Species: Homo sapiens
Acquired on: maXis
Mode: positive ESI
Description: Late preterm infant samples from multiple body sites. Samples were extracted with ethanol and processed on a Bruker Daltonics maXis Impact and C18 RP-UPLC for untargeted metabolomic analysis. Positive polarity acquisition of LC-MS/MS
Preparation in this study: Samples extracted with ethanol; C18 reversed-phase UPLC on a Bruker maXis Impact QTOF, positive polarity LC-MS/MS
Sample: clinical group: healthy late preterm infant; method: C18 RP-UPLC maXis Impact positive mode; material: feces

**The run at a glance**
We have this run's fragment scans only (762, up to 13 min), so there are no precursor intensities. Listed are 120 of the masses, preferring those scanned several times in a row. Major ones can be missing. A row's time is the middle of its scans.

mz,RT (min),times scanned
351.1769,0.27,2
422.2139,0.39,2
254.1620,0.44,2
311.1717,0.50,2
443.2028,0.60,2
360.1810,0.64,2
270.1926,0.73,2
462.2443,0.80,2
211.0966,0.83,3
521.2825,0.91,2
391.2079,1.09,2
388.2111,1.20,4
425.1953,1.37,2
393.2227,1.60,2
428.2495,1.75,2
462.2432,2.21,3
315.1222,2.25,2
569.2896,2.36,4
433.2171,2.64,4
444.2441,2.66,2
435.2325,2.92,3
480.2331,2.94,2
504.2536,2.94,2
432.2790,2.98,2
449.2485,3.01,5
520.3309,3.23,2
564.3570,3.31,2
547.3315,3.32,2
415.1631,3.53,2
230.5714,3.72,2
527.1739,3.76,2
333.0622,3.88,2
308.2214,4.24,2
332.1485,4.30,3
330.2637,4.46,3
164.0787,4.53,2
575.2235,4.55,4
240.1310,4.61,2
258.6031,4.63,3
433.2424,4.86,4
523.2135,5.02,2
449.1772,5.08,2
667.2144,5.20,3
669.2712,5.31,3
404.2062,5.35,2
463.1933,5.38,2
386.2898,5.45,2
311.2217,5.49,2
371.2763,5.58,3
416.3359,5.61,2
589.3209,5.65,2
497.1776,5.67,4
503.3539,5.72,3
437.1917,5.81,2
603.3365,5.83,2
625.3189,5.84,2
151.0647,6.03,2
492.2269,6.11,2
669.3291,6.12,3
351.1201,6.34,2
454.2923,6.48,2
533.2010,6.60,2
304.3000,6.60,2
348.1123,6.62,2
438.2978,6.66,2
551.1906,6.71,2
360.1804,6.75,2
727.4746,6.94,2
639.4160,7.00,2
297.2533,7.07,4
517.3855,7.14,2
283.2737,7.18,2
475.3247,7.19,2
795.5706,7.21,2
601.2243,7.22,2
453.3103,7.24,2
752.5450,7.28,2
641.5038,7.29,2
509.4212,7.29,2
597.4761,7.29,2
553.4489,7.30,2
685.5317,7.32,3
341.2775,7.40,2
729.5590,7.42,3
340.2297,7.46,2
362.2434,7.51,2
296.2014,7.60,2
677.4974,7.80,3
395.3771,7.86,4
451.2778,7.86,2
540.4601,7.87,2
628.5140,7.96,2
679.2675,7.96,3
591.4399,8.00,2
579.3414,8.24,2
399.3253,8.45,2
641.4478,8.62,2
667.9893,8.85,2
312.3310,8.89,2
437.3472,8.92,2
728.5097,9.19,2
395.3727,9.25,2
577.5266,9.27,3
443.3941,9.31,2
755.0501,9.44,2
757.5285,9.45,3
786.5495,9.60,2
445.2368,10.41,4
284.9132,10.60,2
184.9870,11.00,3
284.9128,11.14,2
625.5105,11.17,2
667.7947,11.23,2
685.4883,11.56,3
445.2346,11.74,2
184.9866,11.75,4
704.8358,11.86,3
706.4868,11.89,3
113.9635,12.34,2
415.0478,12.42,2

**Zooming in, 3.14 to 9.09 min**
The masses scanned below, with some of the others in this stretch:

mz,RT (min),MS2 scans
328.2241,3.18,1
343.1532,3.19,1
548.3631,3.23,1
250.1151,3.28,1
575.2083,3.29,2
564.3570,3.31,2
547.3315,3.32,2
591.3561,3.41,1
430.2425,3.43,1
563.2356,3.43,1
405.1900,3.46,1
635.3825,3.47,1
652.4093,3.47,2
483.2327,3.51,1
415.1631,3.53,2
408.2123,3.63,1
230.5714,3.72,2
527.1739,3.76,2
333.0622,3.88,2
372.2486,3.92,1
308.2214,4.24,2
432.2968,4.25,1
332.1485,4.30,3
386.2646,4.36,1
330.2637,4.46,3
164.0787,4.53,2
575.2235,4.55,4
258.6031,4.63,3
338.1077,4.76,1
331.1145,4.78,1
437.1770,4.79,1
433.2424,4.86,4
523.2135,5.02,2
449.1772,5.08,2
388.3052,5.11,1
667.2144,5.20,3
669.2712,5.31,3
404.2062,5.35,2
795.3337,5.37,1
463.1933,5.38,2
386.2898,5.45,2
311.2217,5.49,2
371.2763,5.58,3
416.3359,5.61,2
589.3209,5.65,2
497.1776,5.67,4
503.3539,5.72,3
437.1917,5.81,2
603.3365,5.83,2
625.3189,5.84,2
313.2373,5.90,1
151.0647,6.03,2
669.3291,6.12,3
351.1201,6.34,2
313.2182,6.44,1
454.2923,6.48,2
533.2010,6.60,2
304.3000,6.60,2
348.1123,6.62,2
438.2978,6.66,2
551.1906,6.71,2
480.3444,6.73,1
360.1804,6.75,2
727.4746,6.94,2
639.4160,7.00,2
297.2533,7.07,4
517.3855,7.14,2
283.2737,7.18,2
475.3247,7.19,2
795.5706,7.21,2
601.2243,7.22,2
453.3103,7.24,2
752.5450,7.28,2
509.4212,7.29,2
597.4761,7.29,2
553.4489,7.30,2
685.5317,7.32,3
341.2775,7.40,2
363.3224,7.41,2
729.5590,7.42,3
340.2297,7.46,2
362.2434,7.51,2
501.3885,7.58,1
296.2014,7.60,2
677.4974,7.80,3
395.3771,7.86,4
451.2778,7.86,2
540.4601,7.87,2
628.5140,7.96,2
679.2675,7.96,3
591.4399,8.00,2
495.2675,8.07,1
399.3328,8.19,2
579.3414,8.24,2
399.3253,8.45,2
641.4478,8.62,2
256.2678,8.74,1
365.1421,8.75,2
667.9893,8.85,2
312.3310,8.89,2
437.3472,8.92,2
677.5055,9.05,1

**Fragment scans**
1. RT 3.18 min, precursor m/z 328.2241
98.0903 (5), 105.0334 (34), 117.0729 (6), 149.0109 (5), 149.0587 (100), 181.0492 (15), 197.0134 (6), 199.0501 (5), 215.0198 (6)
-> C16H30N3O4+; most likely C16H29N3O4 as [M+H]+. No structure assigned. This scan alone may not settle the call.
Chance of each structure for C16H29N3O4 [M+H]+:
0.09 Ile-Pro-Val, CCC(C)C(N)C(=O)N1CCCC1C(=O)NC(C(=O)O)C(C)C
0.03 Leu-Pro-Val, CC(C)CC(N)C(=O)N1CCCC1C(=O)NC(C(=O)O)C(C)C
0.03 Diprotin B, CC(C)CC(NC(=O)C1CCCN1C(=O)C(N)C(C)C)C(=O)O
0.85 something else
Fragment ions:
149.0587: C9H9O2+
105.0334: C7H5O+

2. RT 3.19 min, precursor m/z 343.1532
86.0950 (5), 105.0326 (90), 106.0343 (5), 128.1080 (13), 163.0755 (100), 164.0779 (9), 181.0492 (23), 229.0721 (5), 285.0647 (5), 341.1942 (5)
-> [M+H]+ of C20H22O5; best candidate, uncertain: Di(propylene glycol) dibenzoate, CC(COCC(C)OC(=O)c1ccccc1)OC(=O)c1ccccc1.
Chance of each structure for C20H22O5 [M+H]+:
0.59 Di(propylene glycol) dibenzoate, CC(COCC(C)OC(=O)c1ccccc1)OC(=O)c1ccccc1
0.11 2-(2-benzoyloxypropoxy)propyl benzoate, CC(COC(=O)c1ccccc1)OCC(C)OC(=O)c1ccccc1
0.10 3-(3-benzoyloxypropoxy)propyl benzoate, O=C(OCCCOCCCOC(=O)c1ccccc1)c1ccccc1
0.09 2-(1-benzoyloxypropan-2-yloxy)propyl benzoate, CC(COC(=O)c1ccccc1)OC(C)COC(=O)c1ccccc1
0.11 something else
Fragment ions:
181.0492: C9H9O4+
163.0755: C10H11O2+
105.0326: C7H5O+

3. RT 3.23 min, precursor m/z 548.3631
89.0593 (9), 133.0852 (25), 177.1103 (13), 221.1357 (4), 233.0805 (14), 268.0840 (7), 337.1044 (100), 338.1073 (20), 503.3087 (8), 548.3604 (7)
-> Ion formula C24H54NO12+; adduct and structure open. This scan alone may not settle the call. Much of the strong signal is not assigned to this ion.

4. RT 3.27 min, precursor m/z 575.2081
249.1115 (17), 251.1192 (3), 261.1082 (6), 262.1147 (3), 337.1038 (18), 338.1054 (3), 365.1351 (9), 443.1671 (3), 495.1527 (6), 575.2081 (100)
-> [M+Na]+ of C27H36O12; probably Lyoniside, COc1cc(C2c3c(cc(OC)c(O)c3OC)CC(CO)C2COC2OCC(O)C(O)C2O)cc(OC)c1O or a near isomer.
Chance of each structure for C27H36O12 [M+Na]+:
0.43 Lyoniside, COc1cc(C2c3c(cc(OC)c(O)c3OC)CC(CO)C2COC2OCC(O)C(O)C2O)cc(OC)c1O
0.57 something else
Fragment ions:
575.2081: C27H36NaO12+ precursor
443.1671: C22H28NaO8+
365.1351: C20H22NaO5+
337.1038: C18H18NaO5+
261.1082: C13H18NaO4+
249.1115: C14H17O4+

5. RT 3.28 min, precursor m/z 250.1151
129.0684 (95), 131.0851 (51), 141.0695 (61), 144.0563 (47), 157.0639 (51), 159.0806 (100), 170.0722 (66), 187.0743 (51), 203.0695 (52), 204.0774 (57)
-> Ion formula C14H17O4+; adduct and structure open. What was isolated is the M+1 isotope of that ion.

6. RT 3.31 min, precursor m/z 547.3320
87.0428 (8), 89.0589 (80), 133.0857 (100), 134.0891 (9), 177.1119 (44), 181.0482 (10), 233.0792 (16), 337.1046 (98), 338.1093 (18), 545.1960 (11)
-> Likely dodecaethylene glycol, OCCOCCOCCOCCOCCOCCOCCOCCOCCOCCOCCOCCO (C24H50O13, [M+H]+).
Chance of each structure for C24H50O13 [M+H]+:
0.77 dodecaethylene glycol, OCCOCCOCCOCCOCCOCCOCCOCCOCCOCCOCCOCCO
0.23 something else
Fragment ions:
233.0792: C13H13O4+
181.0482: C9H9O4+
177.1119: C8H17O4+ (piece *CCOCCOCCOCCO)
133.0857: C6H13O3+ (piece *CCOCCOCCO)
89.0589: C4H9O2+ (piece *CCOCCO)
87.0428: C4H7O2+

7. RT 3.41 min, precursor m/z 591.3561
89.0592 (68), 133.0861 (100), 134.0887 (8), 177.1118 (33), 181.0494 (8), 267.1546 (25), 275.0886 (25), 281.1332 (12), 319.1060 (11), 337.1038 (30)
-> Likely HO-PEG13-OH, OCCOCCOCCOCCOCCOCCOCCOCCOCCOCCOCCOCCOCCO (C26H54O14, [M+H]+).
Chance of each structure for C26H54O14 [M+H]+:
0.75 HO-PEG13-OH, OCCOCCOCCOCCOCCOCCOCCOCCOCCOCCOCCOCCOCCO
0.25 something else
Fragment ions:
281.1332: C22H17+
181.0494: C9H9O4+
177.1118: C8H17O4+ (piece *CCOCCOCCOCCO)
133.0861: C6H13O3+ (piece *CCOCCOCCO)
89.0592: C4H9O2+ (piece *CCOCCO)

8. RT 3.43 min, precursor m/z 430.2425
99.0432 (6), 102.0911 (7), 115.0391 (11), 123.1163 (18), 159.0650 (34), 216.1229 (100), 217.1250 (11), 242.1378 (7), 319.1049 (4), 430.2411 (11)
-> Likely COC(=O)CCC(=O)OCCN1C(C)(C)CC(OC(=O)CCC(=O)OC)CC1(C)C (C21H35NO8, [M+H]+). Likely class: Carboxylic acids and derivatives.
Chance of each structure for C21H35NO8 [M+H]+:
0.78 COC(=O)CCC(=O)OCCN1C(C)(C)CC(OC(=O)CCC(=O)OC)CC1(C)C
0.22 something else
Fragment ions:
430.2411: C21H36NO8+ precursor
242.1378: C12H20NO4+
216.1229: C10H18NO4+
159.0650: C7H11O4+ (piece *CCOC(=O)CCC(=O)OC)
123.1163: C9H15+
115.0391: C5H7O3+ (piece *C(=O)CCC(=O)OC)
102.0911: C5H12NO+
99.0432: C5H7O2+

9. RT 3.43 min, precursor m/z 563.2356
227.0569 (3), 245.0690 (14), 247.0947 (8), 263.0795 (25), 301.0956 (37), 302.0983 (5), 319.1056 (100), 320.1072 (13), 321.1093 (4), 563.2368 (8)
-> Best formula C32H32F2N2O5 as [M+H]+; not identified further.
Fragment ions:
563.2368: C32H33F2N2O5+ precursor
319.1056: C19H15N2O3+
301.0956: C19H13N2O2+
263.0795: C16H11N2O2+
247.0947: C14H15O4+

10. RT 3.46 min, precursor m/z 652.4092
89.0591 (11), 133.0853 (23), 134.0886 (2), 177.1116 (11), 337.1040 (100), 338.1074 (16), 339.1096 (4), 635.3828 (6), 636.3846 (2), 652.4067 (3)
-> Ion formula probably C28H62NO15+.

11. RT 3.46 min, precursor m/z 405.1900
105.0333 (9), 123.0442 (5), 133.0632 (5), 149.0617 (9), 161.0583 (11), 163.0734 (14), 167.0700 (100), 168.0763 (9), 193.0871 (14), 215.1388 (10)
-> C22H29O7+; most likely C22H28O7 as [M+H]+. No structure assigned. This scan alone may not settle the call.
Fragment ions:
167.0700: C9H11O3+
161.0583: C10H9O2+
123.0442: C7H7O2+
105.0333: C7H5O+

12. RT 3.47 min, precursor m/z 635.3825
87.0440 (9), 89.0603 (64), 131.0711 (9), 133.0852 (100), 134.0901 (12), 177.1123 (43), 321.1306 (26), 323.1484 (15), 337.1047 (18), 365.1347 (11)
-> Likely HO-PEG14-OH, OCCOCCOCCOCCOCCOCCOCCOCCOCCOCCOCCOCCOCCOCCO (C28H58O15, [M+H]+).
Chance of each structure for C28H58O15 [M+H]+:
0.80 HO-PEG14-OH, OCCOCCOCCOCCOCCOCCOCCOCCOCCOCCOCCOCCOCCOCCO
0.20 something else
Fragment ions:
323.1484: C17H23O6+
321.1306: C17H21O6+
177.1123: C8H17O4+ (piece *CCOCCOCCOCCO)
133.0852: C6H13O3+ (piece *CCOCCOCCO)
89.0603: C4H9O2+ (piece *CCOCCO)
87.0440: C4H7O2+

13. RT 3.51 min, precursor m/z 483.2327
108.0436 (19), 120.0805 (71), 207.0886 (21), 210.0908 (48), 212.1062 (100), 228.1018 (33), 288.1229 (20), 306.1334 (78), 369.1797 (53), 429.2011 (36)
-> Precursor loses 3 H2O to 429.2011. By mass alone: 120.0805 C8H10N+.

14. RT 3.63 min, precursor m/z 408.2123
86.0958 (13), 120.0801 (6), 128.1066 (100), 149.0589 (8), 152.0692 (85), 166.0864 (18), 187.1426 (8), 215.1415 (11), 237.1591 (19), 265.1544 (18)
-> By mass alone: 120.0801 C8H10N+, 86.0958 C5H12N+.

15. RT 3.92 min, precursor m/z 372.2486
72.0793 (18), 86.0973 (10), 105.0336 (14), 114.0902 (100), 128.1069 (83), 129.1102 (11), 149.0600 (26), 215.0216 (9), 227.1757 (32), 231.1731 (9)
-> C18H34N3O5+; most likely C18H33N3O5 as [M+H]+. No structure assigned.
Fragment ions:
231.1731: C16H23O+
227.1757: C12H23N2O2+
149.0600: C9H9O2+
128.1069: C7H14NO+
114.0902: C6H12NO+
105.0336: C7H5O+

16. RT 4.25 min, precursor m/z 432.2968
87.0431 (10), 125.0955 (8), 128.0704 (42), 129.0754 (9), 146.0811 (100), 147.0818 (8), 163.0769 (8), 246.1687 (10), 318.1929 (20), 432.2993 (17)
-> By mass alone: 146.0811 C6H12NO3+, 128.0704 C6H10NO2+, 87.0431 C4H7O2+.

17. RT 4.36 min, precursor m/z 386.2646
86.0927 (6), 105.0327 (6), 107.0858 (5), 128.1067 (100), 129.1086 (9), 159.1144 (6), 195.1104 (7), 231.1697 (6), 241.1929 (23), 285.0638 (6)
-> C19H36N3O5+; most likely C19H35N3O5 as [M+H]+. No structure assigned.
Fragment ions:
231.1697: C11H23N2O3+
128.1067: C7H14NO+
107.0858: C8H11+
105.0327: C7H5O+

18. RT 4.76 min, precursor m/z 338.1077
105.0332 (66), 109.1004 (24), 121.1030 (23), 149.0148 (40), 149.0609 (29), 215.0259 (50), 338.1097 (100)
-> Ion formula probably C18H18NaO5+. What was isolated is the M+1 isotope of that ion.

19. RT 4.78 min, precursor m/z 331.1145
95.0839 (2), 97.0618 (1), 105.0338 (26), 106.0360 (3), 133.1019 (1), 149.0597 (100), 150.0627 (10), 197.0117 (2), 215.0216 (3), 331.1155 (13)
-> C16H20NaO6+; most likely C16H20O6 as [M+Na]+. No structure assigned.
Chance of each structure for C16H20O6 [M+Na]+:
0.09 2-[2-(2-prop-2-enoyloxyethoxy)ethoxy]ethyl benzoate, C=CC(=O)OCCOCCOCCOC(=O)c1ccccc1
0.08 CCOC(=O)CC1(C2(c3ccccc3)OCCO2)OCCO1
0.83 something else
Fragment ions:
331.1155: C16H20NaO6+ precursor
149.0597: C9H9O2+
105.0338: C7H5O+

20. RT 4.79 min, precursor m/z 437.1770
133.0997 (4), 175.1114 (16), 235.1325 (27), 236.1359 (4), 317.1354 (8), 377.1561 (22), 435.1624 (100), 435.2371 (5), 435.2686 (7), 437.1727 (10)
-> C20H30NaO9+; most likely C20H30O9 as [M+Na]+. No structure assigned.

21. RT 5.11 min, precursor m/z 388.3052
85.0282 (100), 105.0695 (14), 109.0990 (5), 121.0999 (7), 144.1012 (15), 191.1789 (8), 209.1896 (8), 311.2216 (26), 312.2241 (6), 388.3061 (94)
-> Level 3: CAR 14:0;O | C21H41NO5 | [M+H]+.
Fragment ions:
388.3061: C21H42NO5+ precursor
311.2216: C18H31O4+
209.1896: C14H25O+
191.1789: C14H23+
144.1012: C7H14NO2+
121.0999: C9H13+
105.0695: C8H9+
85.0282: C4H5O2+

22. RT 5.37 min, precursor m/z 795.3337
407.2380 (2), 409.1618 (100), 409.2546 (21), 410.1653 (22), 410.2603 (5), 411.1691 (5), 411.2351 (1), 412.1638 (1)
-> C44H52NaO12+; most likely C22H26O6 as [2M+Na]+. No structure assigned. This ion alone may not settle the call.
Fragment ions:
409.2546: C21H38NaO6+

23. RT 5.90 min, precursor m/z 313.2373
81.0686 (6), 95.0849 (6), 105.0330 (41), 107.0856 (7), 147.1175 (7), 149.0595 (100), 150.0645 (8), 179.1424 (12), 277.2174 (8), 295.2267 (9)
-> C18H33O4+; most likely C18H32O4 as [M+H]+. No structure assigned.
Fragment ions:
295.2267: C18H31O3+ (loss of H2O)
179.1424: C12H19O+
149.0595: C9H9O2+
107.0856: C8H11+
105.0330: C7H5O+
95.0849: C7H11+

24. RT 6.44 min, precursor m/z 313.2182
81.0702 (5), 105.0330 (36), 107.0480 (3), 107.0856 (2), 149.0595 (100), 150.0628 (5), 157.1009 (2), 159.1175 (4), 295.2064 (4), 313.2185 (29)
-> Tentative formulas, best first: C18H33O2S+ 0.10. By mass alone: 81.0702 C6H9+.

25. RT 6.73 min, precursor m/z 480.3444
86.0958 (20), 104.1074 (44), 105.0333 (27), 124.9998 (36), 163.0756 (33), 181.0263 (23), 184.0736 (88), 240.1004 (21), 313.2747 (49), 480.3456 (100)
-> C24H51NO6P+; most likely C24H50NO6P as [M+H]+. No structure assigned.
Fragment ions:
480.3456: C24H51NO6P+ precursor
313.2747: C19H37O3+
184.0736: C5H15NO4P+
181.0263: C5H10O5P+
163.0756: C10H11O2+
124.9998: C2H6O4P+
105.0333: C7H5O+
104.1074: C5H14NO+
86.0958: C5H12N+

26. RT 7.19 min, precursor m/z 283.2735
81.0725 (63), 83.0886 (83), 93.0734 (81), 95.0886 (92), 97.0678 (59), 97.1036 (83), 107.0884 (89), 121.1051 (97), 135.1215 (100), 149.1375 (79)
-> Unknown.

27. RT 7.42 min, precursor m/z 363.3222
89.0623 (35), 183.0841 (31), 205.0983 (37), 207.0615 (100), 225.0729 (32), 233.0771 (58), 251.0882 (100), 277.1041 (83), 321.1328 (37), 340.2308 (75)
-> Ion formula probably C22H44NaO2+. This ion alone may not settle the call.

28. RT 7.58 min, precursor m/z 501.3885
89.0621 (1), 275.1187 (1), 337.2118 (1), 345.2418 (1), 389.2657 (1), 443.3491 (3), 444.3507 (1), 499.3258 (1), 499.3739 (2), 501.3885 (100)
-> Tentative formulas, best first: C27H53N2O6+ 0.37.

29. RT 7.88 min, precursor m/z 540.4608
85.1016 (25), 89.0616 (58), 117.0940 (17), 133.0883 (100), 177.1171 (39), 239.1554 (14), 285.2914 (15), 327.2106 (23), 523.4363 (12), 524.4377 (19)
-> Ion formula probably C32H62NO5+. This scan alone may not settle the call. Much of the strong signal is not assigned to this ion.

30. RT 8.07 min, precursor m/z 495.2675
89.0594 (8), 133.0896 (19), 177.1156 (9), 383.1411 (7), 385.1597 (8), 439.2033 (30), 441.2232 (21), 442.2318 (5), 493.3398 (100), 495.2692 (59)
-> Precursor loses C4H8 to 439.2033. By mass alone: 89.0594 C4H9O2+.

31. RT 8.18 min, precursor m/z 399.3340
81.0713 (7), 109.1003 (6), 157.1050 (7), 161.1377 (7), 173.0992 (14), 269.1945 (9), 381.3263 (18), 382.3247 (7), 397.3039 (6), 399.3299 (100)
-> By mass alone: 109.1003 C8H13+.

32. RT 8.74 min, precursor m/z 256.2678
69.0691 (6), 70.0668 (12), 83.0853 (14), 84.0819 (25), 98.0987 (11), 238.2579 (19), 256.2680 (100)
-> Precursor loses H2O to 238.2579.

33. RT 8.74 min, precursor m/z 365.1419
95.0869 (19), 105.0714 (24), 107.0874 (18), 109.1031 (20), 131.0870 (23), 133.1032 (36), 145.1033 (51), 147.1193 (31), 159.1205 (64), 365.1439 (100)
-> No annotation.

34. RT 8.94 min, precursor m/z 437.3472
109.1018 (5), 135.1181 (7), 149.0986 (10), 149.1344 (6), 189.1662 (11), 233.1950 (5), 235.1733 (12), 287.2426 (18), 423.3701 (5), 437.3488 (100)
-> By mass alone: 109.1018 C8H13+.

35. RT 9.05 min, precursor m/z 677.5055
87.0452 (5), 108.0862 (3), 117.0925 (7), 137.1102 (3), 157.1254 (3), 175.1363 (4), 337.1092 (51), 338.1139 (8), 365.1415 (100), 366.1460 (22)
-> Ion formula probably C37H70N2NaO7+. This scan alone may not settle the call.

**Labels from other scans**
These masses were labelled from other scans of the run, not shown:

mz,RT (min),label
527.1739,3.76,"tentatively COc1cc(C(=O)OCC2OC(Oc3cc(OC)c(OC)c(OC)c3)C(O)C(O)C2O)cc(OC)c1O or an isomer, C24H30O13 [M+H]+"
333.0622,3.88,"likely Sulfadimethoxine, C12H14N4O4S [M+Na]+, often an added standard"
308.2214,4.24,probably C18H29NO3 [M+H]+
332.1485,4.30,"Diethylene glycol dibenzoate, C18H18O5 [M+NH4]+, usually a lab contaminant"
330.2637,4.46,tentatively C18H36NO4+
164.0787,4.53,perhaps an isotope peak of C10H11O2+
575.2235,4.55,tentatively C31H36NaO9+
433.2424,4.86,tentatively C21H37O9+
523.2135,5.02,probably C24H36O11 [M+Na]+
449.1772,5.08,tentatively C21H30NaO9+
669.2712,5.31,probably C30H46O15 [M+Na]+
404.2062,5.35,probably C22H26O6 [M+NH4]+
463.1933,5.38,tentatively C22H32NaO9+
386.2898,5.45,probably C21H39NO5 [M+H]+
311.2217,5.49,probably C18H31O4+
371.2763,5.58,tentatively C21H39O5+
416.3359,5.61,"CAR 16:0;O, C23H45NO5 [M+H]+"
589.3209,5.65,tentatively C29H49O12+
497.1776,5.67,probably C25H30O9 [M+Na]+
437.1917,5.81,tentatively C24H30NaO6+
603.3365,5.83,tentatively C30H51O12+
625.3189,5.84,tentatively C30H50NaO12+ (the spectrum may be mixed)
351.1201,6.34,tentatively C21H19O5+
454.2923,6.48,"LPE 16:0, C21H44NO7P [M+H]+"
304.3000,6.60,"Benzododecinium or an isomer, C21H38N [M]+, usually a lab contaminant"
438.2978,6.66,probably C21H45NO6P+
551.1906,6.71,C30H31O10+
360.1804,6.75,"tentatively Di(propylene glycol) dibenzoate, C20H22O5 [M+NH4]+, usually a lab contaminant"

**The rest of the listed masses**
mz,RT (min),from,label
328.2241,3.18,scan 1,probably C16H29N3O4 [M+H]+
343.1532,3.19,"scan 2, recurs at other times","tentatively Di(propylene glycol) dibenzoate, C20H22O5 [M+H]+, usually a lab contaminant (perhaps background, or a peak's tail)"
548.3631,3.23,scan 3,probably C24H54NO12+ (the spectrum may be mixed)
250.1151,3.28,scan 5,perhaps an isotope peak of C14H17O4+
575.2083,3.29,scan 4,"likely Lyoniside or an isomer, C27H36O12 [M+Na]+"
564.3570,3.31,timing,"probably [M+NH4]+ of the molecule that gives 547.3315 (likely dodecaethylene glycol), usually a lab contaminant"
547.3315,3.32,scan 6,"likely dodecaethylene glycol, C24H50O13 [M+H]+, usually a lab contaminant"
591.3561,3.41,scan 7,"likely HO-PEG13-OH, C26H54O14 [M+H]+, usually a lab contaminant"
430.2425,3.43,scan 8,"likely COC(=O)CCC(=O)OCCN1C(C)(C)CC(OC(=O)CCC(=O)OC)CC1(C)C, C21H35NO8 [M+H]+, usually a lab contaminant"
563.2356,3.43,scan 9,probably C32H32F2N2O5 [M+H]+
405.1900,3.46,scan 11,probably C22H28O7 [M+H]+
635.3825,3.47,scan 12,"likely HO-PEG14-OH, C28H58O15 [M+H]+, usually a lab contaminant"
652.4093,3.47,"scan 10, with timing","probably [M+NH4]+ of the molecule that gives 635.3825 (likely HO-PEG14-OH), usually a lab contaminant"
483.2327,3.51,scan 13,unlabelled
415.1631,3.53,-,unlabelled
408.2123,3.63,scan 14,unlabelled
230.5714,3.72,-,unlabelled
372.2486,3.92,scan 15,probably C18H33N3O5 [M+H]+
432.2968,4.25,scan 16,unlabelled
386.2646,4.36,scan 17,probably C19H35N3O5 [M+H]+
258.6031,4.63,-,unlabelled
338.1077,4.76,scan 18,perhaps an isotope peak of C18H18NaO5+
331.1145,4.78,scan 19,probably C16H20O6 [M+Na]+
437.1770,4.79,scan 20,probably C20H30O9 [M+Na]+
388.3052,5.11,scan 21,"CAR 14:0;O, C21H41NO5 [M+H]+"
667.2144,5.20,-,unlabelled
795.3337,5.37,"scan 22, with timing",probably [2M+Na]+ of the molecule that gives 404.2062 (C22H26O6)
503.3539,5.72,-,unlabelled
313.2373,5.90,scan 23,probably C18H32O4 [M+H]+
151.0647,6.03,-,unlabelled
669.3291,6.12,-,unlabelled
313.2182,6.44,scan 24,unlabelled
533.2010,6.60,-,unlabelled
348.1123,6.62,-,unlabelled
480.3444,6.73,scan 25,probably C24H50NO6P [M+H]+
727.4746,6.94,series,"probably an ethoxylated polymer, in a series with steps of C2H4O"
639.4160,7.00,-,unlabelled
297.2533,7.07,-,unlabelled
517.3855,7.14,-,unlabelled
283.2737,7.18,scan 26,unlabelled
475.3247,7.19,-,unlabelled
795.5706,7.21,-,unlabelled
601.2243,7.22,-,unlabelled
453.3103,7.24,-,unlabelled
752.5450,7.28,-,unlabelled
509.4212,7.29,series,"probably an ethoxylated polymer, in a series with steps of C2H4O"
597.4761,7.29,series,"probably an ethoxylated polymer, in a series with steps of C2H4O"
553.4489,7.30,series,"probably an ethoxylated polymer, in a series with steps of C2H4O"
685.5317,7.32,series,"probably an ethoxylated polymer, in a series with steps of C2H4O"
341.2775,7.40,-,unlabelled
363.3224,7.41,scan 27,tentatively C22H44NaO2+
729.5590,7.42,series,"probably an ethoxylated polymer, in a series with steps of C2H4O"
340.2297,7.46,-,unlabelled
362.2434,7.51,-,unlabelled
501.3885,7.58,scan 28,unlabelled
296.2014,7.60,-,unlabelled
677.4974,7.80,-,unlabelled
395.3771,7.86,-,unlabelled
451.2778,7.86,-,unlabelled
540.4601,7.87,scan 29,"tentatively C32H62NO5+ (the spectrum may be mixed), in a PEG-type series, so probably a contaminant"
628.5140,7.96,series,"probably an ethoxylated polymer, in a series with steps of C2H4O"
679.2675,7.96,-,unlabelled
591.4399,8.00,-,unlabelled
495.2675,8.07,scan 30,unlabelled
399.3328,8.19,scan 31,unlabelled
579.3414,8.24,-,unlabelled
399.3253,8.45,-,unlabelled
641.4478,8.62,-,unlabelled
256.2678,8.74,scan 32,unlabelled
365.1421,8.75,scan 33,unlabelled
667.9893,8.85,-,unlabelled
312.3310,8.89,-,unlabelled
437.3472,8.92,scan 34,unlabelled
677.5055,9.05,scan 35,tentatively C37H70N2NaO7+

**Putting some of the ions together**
- At 3.32 min, 2 masses probably come from one molecule, likely dodecaethylene glycol (C24H50O13), usually a lab contaminant: 547.3315 [M+H]+ and 564.3570 [M+NH4]+.
- At 3.47 min, 2 masses probably come from one molecule, likely HO-PEG14-OH (C28H58O15), usually a lab contaminant: 635.3825 [M+H]+ and 652.4093 [M+NH4]+.
- At 5.35 min, 2 masses probably come from one molecule, C22H26O6: 404.2062 [M+NH4]+ and 795.3337 [2M+Na]+.